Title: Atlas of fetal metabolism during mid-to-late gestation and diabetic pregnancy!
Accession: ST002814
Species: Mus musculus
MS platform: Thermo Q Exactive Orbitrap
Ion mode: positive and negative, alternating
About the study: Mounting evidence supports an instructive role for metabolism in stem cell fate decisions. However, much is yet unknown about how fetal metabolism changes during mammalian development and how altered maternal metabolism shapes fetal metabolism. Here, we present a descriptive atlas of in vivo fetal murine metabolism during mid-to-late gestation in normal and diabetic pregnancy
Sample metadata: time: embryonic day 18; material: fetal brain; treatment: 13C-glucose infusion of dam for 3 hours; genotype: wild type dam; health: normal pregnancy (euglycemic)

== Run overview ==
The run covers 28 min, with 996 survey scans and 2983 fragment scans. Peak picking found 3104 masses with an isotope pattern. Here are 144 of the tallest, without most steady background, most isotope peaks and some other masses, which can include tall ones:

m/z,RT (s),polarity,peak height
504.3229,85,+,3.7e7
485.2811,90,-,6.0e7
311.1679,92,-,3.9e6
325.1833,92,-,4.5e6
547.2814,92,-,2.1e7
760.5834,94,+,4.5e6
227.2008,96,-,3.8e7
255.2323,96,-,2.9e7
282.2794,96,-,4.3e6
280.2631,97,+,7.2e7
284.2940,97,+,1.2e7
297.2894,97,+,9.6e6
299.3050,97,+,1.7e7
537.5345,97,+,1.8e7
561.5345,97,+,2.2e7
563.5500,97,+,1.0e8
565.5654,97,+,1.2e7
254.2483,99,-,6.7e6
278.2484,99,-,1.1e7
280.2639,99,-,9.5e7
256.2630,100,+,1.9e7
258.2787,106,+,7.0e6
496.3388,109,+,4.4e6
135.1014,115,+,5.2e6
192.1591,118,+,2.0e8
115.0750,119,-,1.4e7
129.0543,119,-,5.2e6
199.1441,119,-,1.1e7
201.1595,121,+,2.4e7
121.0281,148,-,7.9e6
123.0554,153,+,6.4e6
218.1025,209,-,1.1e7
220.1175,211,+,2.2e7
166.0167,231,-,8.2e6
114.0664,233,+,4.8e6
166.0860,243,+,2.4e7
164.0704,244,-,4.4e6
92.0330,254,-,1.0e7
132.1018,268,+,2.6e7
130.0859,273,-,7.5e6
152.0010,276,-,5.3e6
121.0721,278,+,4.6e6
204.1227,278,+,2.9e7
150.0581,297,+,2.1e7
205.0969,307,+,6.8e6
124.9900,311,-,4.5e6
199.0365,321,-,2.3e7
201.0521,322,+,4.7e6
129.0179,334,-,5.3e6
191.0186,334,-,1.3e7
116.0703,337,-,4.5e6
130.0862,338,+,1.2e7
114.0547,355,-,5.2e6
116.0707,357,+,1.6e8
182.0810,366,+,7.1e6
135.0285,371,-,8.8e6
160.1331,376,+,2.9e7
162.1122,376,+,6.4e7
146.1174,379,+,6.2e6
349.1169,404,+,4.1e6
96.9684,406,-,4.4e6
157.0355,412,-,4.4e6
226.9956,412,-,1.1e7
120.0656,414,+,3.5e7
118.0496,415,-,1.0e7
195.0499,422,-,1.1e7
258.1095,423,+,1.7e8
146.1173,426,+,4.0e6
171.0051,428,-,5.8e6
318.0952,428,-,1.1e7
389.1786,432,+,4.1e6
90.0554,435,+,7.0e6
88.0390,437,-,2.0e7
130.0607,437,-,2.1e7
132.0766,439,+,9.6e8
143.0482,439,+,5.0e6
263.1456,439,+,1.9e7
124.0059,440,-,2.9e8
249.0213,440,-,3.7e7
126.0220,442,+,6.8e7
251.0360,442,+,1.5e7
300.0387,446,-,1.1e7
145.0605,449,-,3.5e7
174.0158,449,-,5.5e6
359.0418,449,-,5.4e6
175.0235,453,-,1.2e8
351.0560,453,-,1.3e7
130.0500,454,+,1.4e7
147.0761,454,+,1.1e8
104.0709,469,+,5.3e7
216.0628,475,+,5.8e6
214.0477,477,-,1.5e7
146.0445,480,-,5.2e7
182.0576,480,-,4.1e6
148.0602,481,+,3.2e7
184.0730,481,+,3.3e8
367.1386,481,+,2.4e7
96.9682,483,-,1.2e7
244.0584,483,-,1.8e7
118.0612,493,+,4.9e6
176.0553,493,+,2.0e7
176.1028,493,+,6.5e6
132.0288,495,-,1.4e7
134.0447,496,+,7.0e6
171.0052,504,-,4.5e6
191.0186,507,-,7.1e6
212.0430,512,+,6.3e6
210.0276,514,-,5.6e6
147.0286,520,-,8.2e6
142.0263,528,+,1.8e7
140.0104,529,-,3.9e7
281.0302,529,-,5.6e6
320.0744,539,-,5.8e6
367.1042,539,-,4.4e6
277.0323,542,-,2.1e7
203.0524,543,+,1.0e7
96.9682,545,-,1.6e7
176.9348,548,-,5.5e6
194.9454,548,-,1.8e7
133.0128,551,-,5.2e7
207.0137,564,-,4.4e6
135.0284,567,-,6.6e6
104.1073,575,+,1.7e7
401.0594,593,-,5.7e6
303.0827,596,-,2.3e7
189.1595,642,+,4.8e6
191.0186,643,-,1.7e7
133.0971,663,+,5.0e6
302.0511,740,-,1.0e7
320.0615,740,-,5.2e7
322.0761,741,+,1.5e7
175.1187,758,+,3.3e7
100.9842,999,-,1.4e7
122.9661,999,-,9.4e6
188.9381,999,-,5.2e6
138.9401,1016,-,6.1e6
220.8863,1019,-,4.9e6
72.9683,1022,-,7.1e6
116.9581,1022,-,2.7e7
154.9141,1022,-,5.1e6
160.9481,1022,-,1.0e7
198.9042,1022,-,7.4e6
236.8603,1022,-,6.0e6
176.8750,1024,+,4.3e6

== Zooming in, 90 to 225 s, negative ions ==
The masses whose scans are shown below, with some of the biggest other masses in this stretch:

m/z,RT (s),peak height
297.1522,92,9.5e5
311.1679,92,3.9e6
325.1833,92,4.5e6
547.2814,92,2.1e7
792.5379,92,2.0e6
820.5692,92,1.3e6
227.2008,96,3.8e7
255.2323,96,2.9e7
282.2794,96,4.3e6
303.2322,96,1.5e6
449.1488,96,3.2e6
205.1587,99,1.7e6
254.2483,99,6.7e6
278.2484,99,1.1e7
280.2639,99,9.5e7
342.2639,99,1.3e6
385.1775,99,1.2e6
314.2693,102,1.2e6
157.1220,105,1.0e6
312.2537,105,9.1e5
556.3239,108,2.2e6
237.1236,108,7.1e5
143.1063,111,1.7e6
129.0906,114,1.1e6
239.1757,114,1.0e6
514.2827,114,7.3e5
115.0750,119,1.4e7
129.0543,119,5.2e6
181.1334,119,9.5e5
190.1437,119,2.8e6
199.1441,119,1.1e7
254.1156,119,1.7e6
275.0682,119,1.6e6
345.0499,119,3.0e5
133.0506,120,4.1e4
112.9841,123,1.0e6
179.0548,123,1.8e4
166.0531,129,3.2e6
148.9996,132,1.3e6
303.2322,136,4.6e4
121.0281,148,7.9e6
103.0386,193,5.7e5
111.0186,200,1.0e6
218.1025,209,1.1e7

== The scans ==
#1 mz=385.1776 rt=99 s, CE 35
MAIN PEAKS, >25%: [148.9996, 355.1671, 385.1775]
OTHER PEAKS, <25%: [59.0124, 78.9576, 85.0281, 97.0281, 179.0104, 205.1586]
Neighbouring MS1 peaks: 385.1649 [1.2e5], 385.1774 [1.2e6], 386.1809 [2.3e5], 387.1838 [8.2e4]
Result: Likely metal adduct ion. Estimated probability 0.50.

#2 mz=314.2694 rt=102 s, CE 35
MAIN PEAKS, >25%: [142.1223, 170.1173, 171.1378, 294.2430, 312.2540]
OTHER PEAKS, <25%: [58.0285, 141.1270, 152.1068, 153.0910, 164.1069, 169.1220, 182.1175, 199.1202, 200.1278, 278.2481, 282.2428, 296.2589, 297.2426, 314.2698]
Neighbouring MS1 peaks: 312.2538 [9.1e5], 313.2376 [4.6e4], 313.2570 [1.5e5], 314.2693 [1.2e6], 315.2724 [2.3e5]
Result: The ion is C18H36NO3-.

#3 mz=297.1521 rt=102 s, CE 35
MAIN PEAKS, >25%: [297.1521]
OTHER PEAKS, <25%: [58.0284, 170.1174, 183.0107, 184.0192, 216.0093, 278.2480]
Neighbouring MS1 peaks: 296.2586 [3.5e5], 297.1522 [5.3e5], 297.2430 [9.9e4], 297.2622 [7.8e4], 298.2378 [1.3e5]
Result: Ion C16H25O3S-, likely [M-H]- of C16H26O3S; structure open.

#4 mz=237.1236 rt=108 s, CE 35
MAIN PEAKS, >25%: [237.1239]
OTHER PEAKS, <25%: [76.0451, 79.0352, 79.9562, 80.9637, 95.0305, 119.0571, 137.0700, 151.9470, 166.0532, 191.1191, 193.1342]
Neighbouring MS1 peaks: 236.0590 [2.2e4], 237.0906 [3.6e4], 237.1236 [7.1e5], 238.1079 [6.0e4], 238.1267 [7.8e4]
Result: Mass differences fit CO2 to 193.1342. Candidate ion formulas, none certain: C12H17N2O3-, score 0.91. Assuming C12H17N2O3-: peaks explained: 193.1342 C11H17N2O-, 191.1191 C11H15N2O-.

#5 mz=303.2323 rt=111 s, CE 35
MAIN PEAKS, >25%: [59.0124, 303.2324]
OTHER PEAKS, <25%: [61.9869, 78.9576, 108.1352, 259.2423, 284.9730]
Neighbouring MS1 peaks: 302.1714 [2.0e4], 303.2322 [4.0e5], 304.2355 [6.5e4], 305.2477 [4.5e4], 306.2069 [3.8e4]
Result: The ion is C20H31O2-.

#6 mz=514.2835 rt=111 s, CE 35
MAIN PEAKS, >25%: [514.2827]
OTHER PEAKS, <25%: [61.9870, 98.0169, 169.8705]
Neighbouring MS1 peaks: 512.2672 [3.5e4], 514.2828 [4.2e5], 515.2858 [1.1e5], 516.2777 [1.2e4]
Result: Tentative composition C26H44NO7S-.

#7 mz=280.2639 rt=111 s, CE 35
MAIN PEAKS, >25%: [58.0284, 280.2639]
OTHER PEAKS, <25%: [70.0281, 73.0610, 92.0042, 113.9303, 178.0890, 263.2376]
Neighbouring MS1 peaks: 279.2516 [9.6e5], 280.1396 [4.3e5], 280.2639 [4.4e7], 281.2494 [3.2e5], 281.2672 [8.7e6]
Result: The ion is C18H34NO-.

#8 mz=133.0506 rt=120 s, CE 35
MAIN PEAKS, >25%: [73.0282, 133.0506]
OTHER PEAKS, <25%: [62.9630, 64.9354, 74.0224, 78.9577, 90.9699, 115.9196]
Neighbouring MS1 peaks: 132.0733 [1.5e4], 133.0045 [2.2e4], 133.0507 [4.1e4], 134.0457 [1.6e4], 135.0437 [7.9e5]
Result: Tentative composition C5H9O4-. This ion alone may not settle the call.

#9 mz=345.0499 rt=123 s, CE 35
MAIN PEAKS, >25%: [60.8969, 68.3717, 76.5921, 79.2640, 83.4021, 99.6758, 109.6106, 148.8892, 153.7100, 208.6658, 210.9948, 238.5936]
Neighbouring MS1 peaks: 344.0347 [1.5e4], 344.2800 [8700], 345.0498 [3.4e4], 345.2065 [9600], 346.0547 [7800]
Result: Likely inorganic or metal-containing ion. A better scan would help confirm this. Estimated probability 0.78.

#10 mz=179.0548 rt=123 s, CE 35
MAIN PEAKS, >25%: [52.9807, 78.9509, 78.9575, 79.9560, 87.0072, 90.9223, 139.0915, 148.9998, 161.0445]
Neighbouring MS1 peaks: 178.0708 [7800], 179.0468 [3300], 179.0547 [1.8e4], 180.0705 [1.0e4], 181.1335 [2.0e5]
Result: Tentative composition C6H11O6-. A better scan would help confirm this. Some main peaks are unassigned, so the spectrum may be mixed.

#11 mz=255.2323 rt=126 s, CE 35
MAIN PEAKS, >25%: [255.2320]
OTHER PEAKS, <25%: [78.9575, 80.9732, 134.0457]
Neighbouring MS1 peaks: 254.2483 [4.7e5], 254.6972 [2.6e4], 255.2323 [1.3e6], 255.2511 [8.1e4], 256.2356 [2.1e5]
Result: The ion is C16H31O2-.

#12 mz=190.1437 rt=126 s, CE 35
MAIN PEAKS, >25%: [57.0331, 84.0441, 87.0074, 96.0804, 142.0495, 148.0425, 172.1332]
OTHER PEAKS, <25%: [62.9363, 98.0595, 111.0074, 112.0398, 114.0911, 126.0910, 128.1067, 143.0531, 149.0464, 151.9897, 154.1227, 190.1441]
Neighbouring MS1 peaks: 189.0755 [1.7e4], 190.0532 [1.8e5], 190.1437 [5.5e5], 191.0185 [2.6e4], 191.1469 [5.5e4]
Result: The ion is C9H20NO3-. A better scan would help confirm this.

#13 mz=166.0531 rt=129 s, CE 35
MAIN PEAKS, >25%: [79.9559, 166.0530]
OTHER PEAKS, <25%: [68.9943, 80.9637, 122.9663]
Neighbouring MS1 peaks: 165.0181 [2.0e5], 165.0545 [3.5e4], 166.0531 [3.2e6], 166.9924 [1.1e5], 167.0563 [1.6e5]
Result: Likely inorganic or metal-containing ion. A better scan would help confirm this. Estimated probability 0.78.

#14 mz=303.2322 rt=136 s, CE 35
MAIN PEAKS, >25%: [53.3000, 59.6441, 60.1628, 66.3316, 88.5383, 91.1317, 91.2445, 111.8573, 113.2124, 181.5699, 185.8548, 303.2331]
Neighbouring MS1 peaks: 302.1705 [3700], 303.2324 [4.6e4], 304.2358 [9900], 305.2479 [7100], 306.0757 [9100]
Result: Tentative composition C20H31O2-. A better scan would help confirm this. Some main peaks are unassigned, so the spectrum may be mixed.

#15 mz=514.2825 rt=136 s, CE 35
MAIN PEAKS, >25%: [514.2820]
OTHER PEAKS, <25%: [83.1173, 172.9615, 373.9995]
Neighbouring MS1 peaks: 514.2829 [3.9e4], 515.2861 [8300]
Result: Tentative composition C26H44NO7S-. A better scan would help confirm this.

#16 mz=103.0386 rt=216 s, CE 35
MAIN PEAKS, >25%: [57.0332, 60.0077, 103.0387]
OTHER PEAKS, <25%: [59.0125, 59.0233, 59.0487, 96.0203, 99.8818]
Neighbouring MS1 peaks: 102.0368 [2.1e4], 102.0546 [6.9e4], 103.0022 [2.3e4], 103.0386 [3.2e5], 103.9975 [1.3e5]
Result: Mass differences fit CO2 to 59.0487, CH2O2 to 57.0332.

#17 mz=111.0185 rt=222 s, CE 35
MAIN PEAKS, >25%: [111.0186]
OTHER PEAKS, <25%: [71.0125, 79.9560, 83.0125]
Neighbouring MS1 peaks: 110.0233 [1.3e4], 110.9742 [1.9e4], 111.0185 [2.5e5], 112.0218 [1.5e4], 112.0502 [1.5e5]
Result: Likely inorganic or metal-containing ion. A better scan would help confirm this. Estimated probability 0.78.

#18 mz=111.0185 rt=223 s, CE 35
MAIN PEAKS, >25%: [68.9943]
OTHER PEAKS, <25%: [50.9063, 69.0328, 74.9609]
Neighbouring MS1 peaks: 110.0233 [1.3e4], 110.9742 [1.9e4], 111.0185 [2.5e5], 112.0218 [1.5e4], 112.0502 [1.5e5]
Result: Likely inorganic or metal-containing ion. A better scan would help confirm this. Estimated probability 0.78.

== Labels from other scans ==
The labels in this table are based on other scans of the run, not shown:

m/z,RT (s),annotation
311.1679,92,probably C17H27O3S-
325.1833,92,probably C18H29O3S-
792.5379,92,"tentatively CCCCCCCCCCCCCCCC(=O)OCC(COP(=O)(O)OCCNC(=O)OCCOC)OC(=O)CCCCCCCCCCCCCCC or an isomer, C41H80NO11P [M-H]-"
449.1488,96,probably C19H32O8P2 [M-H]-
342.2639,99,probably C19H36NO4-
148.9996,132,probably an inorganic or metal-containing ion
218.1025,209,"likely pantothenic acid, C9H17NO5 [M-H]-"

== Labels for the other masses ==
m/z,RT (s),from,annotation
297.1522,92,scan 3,probably C16H26O3S [M-H]-
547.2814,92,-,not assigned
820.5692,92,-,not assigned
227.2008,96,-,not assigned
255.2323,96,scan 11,probably C16H31O2-
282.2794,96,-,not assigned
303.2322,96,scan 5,probably C20H31O2-
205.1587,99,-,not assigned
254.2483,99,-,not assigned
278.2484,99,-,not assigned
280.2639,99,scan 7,probably C18H34NO-
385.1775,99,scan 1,probably a metal adduct ion
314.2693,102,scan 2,probably C18H36NO3-
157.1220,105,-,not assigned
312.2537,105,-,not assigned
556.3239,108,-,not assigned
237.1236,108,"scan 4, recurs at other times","not assigned (perhaps background, or a peak's tail)"
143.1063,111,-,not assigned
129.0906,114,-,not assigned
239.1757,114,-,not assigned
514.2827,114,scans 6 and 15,tentatively C26H44NO7S-
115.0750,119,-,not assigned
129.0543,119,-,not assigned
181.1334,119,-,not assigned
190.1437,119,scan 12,probably C9H20NO3-
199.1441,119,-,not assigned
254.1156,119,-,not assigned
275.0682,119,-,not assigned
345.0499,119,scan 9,probably an inorganic or metal-containing ion
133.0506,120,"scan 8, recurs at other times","tentatively C5H9O4- (perhaps background, or a peak's tail)"
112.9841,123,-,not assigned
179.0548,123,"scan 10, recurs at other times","tentatively C6H11O6- (the spectrum may be mixed) (perhaps background, or a peak's tail)"
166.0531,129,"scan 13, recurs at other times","probably an inorganic or metal-containing ion (perhaps background, or a peak's tail)"
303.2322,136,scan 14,tentatively C20H31O2- (the spectrum may be mixed)
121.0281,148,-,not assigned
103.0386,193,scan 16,not assigned
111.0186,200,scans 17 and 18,probably an inorganic or metal-containing ion